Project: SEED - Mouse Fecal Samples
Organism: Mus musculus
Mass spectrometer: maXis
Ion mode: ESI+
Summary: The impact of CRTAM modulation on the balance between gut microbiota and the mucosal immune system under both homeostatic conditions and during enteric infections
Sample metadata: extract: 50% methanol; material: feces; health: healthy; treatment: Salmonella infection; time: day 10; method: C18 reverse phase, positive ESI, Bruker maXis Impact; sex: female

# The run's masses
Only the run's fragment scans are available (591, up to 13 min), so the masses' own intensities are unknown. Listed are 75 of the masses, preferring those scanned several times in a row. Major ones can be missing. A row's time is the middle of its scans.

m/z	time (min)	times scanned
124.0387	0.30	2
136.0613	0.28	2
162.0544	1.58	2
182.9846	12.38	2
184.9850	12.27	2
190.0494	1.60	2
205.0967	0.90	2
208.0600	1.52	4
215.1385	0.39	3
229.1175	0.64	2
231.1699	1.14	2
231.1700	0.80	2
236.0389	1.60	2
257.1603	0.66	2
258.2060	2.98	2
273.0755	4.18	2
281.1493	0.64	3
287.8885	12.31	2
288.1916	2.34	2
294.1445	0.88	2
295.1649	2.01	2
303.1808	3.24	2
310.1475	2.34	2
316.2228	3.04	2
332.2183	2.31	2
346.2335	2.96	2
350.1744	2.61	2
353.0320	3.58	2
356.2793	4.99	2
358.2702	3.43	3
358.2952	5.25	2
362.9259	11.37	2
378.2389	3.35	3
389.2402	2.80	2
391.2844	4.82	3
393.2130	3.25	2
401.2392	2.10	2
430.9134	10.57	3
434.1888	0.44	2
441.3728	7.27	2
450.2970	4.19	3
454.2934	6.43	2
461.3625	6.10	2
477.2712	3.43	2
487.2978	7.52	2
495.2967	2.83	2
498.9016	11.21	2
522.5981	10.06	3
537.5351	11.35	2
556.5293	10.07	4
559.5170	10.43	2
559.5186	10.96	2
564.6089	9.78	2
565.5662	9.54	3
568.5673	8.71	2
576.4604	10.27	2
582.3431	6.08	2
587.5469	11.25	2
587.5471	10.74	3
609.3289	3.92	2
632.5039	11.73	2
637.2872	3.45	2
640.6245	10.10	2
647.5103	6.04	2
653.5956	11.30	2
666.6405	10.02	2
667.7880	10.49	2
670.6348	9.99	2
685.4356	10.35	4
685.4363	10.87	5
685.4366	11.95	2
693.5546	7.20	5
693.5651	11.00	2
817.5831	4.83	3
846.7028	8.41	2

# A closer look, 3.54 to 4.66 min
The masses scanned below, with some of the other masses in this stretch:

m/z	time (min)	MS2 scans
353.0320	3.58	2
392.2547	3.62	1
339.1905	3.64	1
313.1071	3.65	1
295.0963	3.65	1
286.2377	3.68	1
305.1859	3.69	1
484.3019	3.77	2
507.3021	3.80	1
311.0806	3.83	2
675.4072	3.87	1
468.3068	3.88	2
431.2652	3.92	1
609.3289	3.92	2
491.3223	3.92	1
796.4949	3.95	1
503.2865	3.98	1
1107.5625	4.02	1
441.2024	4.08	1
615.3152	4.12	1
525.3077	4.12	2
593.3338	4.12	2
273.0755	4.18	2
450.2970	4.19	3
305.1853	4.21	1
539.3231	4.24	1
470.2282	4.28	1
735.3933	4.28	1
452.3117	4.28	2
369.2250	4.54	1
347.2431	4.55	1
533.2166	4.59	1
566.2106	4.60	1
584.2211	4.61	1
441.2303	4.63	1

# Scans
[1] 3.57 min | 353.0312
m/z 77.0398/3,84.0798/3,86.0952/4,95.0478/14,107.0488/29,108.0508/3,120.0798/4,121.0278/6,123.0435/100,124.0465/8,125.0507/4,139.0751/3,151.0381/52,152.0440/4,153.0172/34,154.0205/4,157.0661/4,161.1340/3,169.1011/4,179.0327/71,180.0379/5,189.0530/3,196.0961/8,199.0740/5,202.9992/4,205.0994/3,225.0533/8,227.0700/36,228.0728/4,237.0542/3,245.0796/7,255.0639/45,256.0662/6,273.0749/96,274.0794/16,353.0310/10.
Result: C15H13O8S+; most likely C15H12O8S as [M+H]+. No structure assigned. (p = 0.84). Class: Isoflavonoids.
Peak formulas, by exact mass:
  107.0488 = C7H7O+
  121.0278 = C7H5O2+
  123.0435 = C7H7O2+
  151.0381 = C8H7O3+
  153.0172 = C7H5O4+
  179.0327 = C9H7O4+
  199.0740 = C13H11O2+
  225.0533 = C14H9O3+
  227.0700 = C14H11O3+
  245.0796 = C14H13O4+
  255.0639 = C15H11O4+
  273.0749 = C15H13O5+
  353.0310 = C15H13O8S+ (precursor)

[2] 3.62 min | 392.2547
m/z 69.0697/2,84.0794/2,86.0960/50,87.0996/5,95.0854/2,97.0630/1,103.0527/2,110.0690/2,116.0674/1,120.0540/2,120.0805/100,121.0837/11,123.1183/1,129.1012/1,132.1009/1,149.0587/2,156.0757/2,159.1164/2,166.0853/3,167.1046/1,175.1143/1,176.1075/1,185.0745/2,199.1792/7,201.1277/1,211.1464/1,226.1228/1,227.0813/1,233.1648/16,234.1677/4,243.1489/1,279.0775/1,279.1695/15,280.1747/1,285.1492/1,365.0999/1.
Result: Tentatively Phe-Leu-Ile, CCC(C)C(NC(=O)C(CC(C)C)NC(=O)C(N)Cc1ccccc1)C(=O)O or a related isomer (C21H33N3O4, [M+H]+). (p = 0.52). Class: Polypeptides.
Peak formulas, by exact mass:
  86.0960 = C5H12N+
  120.0805 = C8H10N+
  199.1792 = C11H23N2O+
  233.1648 = C14H21N2O+
  279.1695 = C15H23N2O3+

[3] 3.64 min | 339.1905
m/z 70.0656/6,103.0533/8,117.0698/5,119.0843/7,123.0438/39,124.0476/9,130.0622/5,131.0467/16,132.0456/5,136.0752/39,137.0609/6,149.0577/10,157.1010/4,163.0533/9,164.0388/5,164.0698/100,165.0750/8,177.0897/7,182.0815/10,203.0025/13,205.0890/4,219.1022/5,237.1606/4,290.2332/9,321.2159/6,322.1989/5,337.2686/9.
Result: Tentative formulas, best first: C17H27N2O5+ 0.27. By mass alone: 123.0438 C7H7O2+, 119.0843 C9H11+, 103.0533 C8H7+, 70.0656 C4H8N+.

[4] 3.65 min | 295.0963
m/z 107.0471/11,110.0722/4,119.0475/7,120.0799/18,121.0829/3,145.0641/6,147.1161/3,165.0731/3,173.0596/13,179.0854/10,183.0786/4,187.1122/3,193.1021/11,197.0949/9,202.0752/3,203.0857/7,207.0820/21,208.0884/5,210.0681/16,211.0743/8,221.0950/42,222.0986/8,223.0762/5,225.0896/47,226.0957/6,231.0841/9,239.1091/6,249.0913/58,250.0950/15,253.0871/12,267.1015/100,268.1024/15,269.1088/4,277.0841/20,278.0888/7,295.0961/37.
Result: Precursor loses H2O to 277.0841, CO to 267.1015, CH2O2 to 249.0913, C2H2O3 to 221.0950. By mass alone: 120.0799 C8H10N+.

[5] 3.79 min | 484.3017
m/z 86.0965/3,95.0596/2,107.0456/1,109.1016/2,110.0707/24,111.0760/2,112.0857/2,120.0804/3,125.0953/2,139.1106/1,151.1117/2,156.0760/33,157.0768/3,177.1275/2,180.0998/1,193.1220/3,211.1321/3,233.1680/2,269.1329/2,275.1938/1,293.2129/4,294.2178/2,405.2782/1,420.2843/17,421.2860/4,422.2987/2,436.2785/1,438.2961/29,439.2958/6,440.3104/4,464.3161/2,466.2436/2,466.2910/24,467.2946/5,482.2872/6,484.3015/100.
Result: Tentative formulas, best first: C24H42N3O7+ 0.70. The first would be C24H41N3O7 as [M+H]+. Under C24H42N3O7+: assigned ions: 466.2910 C24H40N3O6+, 440.3104 C23H42N3O5+, 438.2961 C23H40N3O5+, 436.2785 C23H38N3O5+, 422.2987 C23H40N3O4+, 420.2843 C23H38N3O4+, 275.1938 C13H27N2O4+, 269.1329 C9H21N2O7+, 211.1321 C12H19O3+, 193.1220 C12H17O2+, 177.1275 C12H17O+, 156.0760 C6H10N3O2+, 151.1117 C10H15O+, 139.1106 C9H15O+, 125.0953 C8H13O+, 120.0804 C8H10N+, 112.0857 C5H10N3+, 110.0707 C5H8N3+, 109.1016 C8H13+, 107.0456 C2H7N2O3+, 95.0596 C5H7N2+, 86.0965 C5H12N+. Precursor loses H2O to 466.2910, CO2 to 440.3104, CH2O2 to 438.2961, CH2O2 + H2O to 420.2843.

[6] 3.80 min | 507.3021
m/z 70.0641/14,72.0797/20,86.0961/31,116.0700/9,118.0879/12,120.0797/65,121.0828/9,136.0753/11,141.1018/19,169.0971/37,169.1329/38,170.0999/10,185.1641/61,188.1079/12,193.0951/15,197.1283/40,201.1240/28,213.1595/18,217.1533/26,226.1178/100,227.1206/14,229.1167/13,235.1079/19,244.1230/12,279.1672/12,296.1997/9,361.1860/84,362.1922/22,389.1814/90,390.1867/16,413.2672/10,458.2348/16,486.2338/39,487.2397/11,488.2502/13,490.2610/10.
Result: By mass alone: 120.0797 C8H10N+, 116.0700 C5H10NO2+, 86.0961 C5H12N+, 72.0797 C4H10N+, 70.0641 C4H8N+.

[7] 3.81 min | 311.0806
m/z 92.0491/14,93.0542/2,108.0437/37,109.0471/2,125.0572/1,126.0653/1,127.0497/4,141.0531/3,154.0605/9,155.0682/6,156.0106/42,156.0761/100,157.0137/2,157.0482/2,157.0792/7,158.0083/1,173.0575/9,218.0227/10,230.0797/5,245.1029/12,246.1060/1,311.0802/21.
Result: Likely Sulfadimethoxine, COc1cc(NS(=O)(=O)c2ccc(N)cc2)nc(OC)n1 (C12H14N4O4S, [M+H]+). (p = 0.79). Class: Benzene and substituted derivatives.
Peak formulas, by exact mass:
  92.0491 = C6H6N+
  108.0437 = C6H6NO+
  154.0605 = C6H8N3O2+
  156.0106 = C6H6NO2S+
  156.0761 = C6H10N3O2+
  218.0227 = C6H8N3O4S+
  245.1029 = C12H13N4O2+
  311.0802 = C12H15N4O4S+ (precursor)
Chance of each structure for C12H14N4O4S [M+H]+:
  0.79 Sulfadimethoxine, COc1cc(NS(=O)(=O)c2ccc(N)cc2)nc(OC)n1
  0.09 sulphamoprine, COc1cc(OC)nc(NS(=O)(=O)c2ccc(N)cc2)n1
  0.05 Sulfadoxine, COc1ncnc(NS(=O)(=O)c2ccc(N)cc2)c1OC
  0.07 none of these

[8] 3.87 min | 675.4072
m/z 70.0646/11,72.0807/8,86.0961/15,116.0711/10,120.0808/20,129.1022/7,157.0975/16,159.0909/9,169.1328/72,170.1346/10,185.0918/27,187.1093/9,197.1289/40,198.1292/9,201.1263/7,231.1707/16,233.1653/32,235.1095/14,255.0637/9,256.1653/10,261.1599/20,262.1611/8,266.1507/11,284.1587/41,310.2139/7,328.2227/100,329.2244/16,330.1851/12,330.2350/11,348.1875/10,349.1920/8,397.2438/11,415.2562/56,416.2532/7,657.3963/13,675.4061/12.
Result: Best ion formula, uncertain: C34H55N6O8+. (p = 0.78).
Peak formulas, by exact mass:
  70.0646 = C4H8N+
  72.0807 = C4H10N+
  86.0961 = C5H12N+
  116.0711 = C5H10NO2+
  120.0808 = C8H10N+
  129.1022 = C6H13N2O+
  157.0975 = C7H13N2O2+
  159.0909 = C10H11N2+
  169.1328 = C9H17N2O+
  185.0918 = C8H13N2O3+
  197.1289 = C10H17N2O2+
  201.1263 = C14H17O+
  231.1707 = C11H23N2O3+
  233.1653 = C14H21N2O+
  255.0637 = C15H11O4+
  256.1653 = C12H22N3O3+
  261.1599 = C15H21N2O2+
  284.1587 = C13H22N3O4+
  328.2227 = C16H30N3O4+
  348.1875 = C13H26N5O6+
  349.1920 = C27H25+
  397.2438 = C19H33N4O5+
  416.2532 = C23H34N3O4+
  657.3963 = C34H53N6O7+
  675.4061 = C34H55N6O8+ (precursor)
Chance of each structure for C34H54N6O8 [M+H]+:
  0.06 CCC(C)C(NC(=O)C(Cc1ccccc1)NC(=O)C(CC(C)C)NC(=O)C(NC(=O)C1CCCN1)C(C)C)C(=O)NC(CO)C(=O)O (in silico)
  0.04 CC(C)CC(NC(=O)C1CCCN1)C(=O)NC(CO)C(=O)NC(Cc1ccccc1)C(=O)NC(CC(C)C)C(=O)NC(C(=O)O)C(C)C
  0.90 none of these

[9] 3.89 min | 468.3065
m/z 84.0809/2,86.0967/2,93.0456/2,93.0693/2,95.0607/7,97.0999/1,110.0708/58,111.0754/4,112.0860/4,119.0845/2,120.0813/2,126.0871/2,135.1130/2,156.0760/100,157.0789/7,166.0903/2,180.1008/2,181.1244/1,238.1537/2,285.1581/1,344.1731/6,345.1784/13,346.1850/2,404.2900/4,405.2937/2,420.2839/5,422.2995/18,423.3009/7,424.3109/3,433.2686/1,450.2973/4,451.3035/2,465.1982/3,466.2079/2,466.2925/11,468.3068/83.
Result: Best ion formula, uncertain: C24H42N3O6+. A better scan would help confirm this. (p = 0.88).
Peak formulas, by exact mass:
  95.0607 = C5H7N2+
  110.0708 = C5H8N3+
  112.0860 = C5H10N3+
  156.0760 = C6H10N3O2+
  404.2900 = C23H38N3O3+
  420.2839 = C23H38N3O4+
  422.2995 = C23H40N3O4+
  468.3068 = C24H42N3O6+ (precursor)

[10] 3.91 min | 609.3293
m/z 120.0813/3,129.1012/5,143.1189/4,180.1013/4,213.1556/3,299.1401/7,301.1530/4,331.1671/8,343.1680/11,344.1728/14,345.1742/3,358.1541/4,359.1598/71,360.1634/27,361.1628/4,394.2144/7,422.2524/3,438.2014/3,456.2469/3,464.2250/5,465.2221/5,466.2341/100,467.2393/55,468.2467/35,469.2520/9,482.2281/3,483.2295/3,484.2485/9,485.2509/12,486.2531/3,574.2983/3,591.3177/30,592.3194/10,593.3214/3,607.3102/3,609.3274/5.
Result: C33H45N4O7+; most likely C33H44N4O7 as [M+H]+. No structure assigned. (p = 0.99). Class: Tetrapyrroles and derivatives.
Peak formulas, by exact mass:
  129.1012 = C6H13N2O+
  301.1530 = C17H21N2O3+
  331.1671 = C23H23O2+
  343.1680 = C24H23O2+
  344.1728 = C22H22N3O+
  358.1541 = C22H20N3O2+
  359.1598 = C19H23N2O5+
  467.2393 = C28H35O6+
  468.2467 = C26H34N3O5+
  484.2485 = C31H34NO4+
  485.2509 = C28H37O7+
  591.3177 = C33H43N4O6+
  609.3274 = C33H45N4O7+ (precursor)

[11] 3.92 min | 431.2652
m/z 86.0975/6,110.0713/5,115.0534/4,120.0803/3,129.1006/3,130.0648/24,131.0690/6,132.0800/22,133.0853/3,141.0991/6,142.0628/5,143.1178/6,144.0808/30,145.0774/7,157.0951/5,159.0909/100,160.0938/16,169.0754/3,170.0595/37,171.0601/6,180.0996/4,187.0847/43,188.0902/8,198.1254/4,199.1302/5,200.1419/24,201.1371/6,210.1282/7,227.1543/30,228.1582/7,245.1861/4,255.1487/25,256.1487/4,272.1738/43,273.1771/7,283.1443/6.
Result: Tentatively CCC(C)C(NC(=O)C(N)Cc1c[nH]c2ccccc12)C(=O)NC(CC(C)C)C(=O)O or a related isomer (C23H34N4O4, [M+H]+). (p = 0.52).
Peak formulas, by exact mass:
  110.0713 = C5H8N3+
  130.0648 = C9H8N+
  132.0800 = C9H10N+
  143.1178 = C7H15N2O+
  144.0808 = C10H10N+
  159.0909 = C10H11N2+
  170.0595 = C11H8NO+
  187.0847 = C11H11N2O+
  200.1419 = C14H18N+
  201.1371 = C13H17N2+
  210.1282 = C15H16N+
  227.1543 = C15H19N2+
  255.1487 = C16H19N2O+
  272.1738 = C16H22N3O+
  283.1443 = C17H19N2O2+
Chance of each structure for C23H34N4O4 [M+H]+:
  0.12 CCC(C)C(NC(=O)C(N)Cc1c[nH]c2ccccc12)C(=O)NC(CC(C)C)C(=O)O
  0.11 CCC(C)C(NC(=O)C(CC(C)C)NC(=O)C(N)Cc1c[nH]c2ccccc12)C(=O)O
  0.09 CCC(C)C(NC(=O)C(NC(=O)C(N)Cc1c[nH]c2ccccc12)C(C)CC)C(=O)O
  0.09 CC(C)CC(NC(=O)C(CC(C)C)NC(=O)C(N)Cc1c[nH]c2ccccc12)C(=O)O
  0.59 none of these

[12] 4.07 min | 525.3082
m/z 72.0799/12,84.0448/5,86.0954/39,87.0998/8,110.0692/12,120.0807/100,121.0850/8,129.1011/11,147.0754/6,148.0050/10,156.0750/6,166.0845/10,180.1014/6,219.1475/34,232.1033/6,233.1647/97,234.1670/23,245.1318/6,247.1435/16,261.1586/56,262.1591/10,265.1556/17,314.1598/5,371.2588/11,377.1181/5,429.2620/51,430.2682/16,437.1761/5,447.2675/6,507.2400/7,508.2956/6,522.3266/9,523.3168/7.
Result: C29H41N4O5+; most likely C29H40N4O5 as [M+H]+. No structure assigned. (p = 0.94).
Peak formulas, by exact mass:
  72.0799 = C4H10N+
  84.0448 = C4H6NO+
  86.0954 = C5H12N+
  120.0807 = C8H10N+
  129.1011 = C6H13N2O+
  147.0754 = C5H11N2O3+
  180.1014 = C10H14NO2+
  219.1475 = C13H19N2O+
  233.1647 = C14H21N2O+
  245.1318 = C19H17+
  247.1435 = C14H19N2O2+
  261.1586 = C15H21N2O2+
  265.1556 = C17H19N3+•

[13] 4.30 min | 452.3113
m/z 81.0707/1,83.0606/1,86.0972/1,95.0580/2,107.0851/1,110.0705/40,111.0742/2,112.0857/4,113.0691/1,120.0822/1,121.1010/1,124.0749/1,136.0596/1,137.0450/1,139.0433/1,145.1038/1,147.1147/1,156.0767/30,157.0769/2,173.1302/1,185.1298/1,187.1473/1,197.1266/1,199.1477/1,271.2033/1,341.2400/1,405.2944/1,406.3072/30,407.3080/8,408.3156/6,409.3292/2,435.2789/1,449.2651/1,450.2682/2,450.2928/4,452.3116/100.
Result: C24H42N3O5+; most likely C24H41N3O5 as [M+H]+. No structure assigned. (p = 0.93). Class: Carboxylic acids and derivatives.
Peak formulas, by exact mass:
  110.0705 = C5H8N3+
  112.0857 = C5H10N3+
  156.0767 = C6H10N3O2+
  406.3072 = C23H40N3O3+
  452.3116 = C24H42N3O5+ (precursor)
Chance of each structure for C24H41N3O5 [M+H]+:
  0.12 O=C(O)CCCCCCCCCCCCCCCCC(=O)NC(Cc1cnc[nH]1)C(=O)O (in silico)
  0.04 O=C(CCCCCCCC1OC1CCCCCCCCO)NC(Cc1cnc[nH]1)C(=O)O (in silico)
  0.84 none of these

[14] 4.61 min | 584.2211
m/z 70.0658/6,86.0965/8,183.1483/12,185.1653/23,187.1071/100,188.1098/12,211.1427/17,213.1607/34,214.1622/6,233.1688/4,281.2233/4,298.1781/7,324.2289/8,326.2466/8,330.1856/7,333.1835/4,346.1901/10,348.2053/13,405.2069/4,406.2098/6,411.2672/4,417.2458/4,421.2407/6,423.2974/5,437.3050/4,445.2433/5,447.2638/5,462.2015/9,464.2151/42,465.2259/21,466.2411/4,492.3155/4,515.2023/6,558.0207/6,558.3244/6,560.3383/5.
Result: By mass alone: 86.0965 C5H12N+, 70.0658 C4H8N+.

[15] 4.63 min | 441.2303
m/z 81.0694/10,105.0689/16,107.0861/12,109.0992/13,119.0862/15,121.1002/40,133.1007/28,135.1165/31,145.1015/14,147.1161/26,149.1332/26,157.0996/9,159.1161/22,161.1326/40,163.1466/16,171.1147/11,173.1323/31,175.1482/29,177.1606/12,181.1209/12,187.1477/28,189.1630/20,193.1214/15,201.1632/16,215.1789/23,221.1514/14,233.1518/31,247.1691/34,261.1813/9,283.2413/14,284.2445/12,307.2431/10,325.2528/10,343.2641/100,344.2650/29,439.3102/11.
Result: Ion formula C23H37O6S+; adduct and structure open. (p = 0.96). Class: Steroids and steroid derivatives.
Peak formulas, by exact mass:
  81.0694 = C6H9+
  105.0689 = C8H9+
  121.1002 = C9H13+
  133.1007 = C10H13+
  135.1165 = C10H15+
  145.1015 = C11H13+
  147.1161 = C11H15+
  157.0996 = C12H13+
  159.1161 = C12H15+
  161.1326 = C12H17+
  163.1466 = C12H19+
  173.1323 = C13H17+
  175.1482 = C13H19+
  181.1209 = C11H17O2+
  187.1477 = C14H19+
  189.1630 = C14H21+
  193.1214 = C12H17O2+
  201.1632 = C15H21+
  215.1789 = C16H23+
  221.1514 = C14H21O2+
  233.1518 = C15H21O2+
  247.1691 = C16H23O2+
  283.2413 = C21H31+
  307.2431 = C20H35S+
  325.2528 = C20H37OS+
Chance of each structure for C23H38O7S [M+H-H2O]+:
  0.07 CC(CC(=O)O)C1CCC2C3C(O)CC4CC(OS(=O)(=O)O)CCC4(C)C3CCC12C (in silico)
  0.06 CC(CC(=O)O)C1CCC2C3CCC4CC(OS(=O)(=O)O)CCC4(C)C3CC(O)C12C (in silico)
  0.87 none of these

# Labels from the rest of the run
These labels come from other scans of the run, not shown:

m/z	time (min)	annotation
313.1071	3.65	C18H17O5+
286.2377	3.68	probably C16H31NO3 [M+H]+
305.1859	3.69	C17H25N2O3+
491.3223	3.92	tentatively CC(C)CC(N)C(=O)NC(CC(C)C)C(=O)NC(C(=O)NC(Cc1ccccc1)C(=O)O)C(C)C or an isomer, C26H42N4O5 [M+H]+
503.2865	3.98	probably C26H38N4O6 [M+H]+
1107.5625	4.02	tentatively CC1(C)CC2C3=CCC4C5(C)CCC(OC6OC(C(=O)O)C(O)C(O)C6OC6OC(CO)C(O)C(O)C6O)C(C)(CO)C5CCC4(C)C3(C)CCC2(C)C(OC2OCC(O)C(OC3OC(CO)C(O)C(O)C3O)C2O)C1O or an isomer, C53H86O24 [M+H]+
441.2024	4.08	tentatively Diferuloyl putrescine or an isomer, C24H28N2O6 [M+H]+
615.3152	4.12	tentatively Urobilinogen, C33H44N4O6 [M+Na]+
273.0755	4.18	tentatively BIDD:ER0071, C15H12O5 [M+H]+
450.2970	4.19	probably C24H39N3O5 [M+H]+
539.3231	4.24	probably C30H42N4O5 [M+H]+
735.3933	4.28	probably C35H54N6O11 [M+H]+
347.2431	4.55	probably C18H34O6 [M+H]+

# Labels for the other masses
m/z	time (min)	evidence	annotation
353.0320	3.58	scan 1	probably C15H12O8S [M+H]+
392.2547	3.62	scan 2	tentatively Phe-Leu-Ile or an isomer, C21H33N3O4 [M+H]+
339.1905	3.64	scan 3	unlabelled
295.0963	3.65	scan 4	unlabelled
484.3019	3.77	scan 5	unlabelled
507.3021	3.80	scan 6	unlabelled
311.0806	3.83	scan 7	likely Sulfadimethoxine, C12H14N4O4S [M+H]+, often an added standard
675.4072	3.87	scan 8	tentatively C34H55N6O8+
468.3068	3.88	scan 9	tentatively C24H42N3O6+
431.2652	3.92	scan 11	tentatively CCC(C)C(NC(=O)C(N)Cc1c[nH]c2ccccc12)C(=O)NC(CC(C)C)C(=O)O or an isomer, C23H34N4O4 [M+H]+
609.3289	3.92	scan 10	probably C33H44N4O7 [M+H]+
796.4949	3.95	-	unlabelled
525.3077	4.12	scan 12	probably C29H40N4O5 [M+H]+
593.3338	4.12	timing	probably [M+H]+ of the molecule that gives 615.3152 (tentatively Urobilinogen)
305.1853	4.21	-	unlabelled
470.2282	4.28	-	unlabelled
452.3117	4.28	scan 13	probably C24H41N3O5 [M+H]+
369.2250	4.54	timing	probably [M+Na]+ of the molecule that gives 347.2431 (C18H34O6)
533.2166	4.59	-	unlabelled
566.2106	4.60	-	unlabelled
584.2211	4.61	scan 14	unlabelled
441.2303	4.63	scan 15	C23H37O6S+

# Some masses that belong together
- At 4.12 min, 2 masses probably come from one molecule, tentatively Urobilinogen (C33H44N4O6): 615.3152 [M+Na]+ and 593.3338 [M+H]+.
- At 4.55 min, 2 masses probably come from one molecule, C18H34O6: 347.2431 [M+H]+ and 369.2250 [M+Na]+.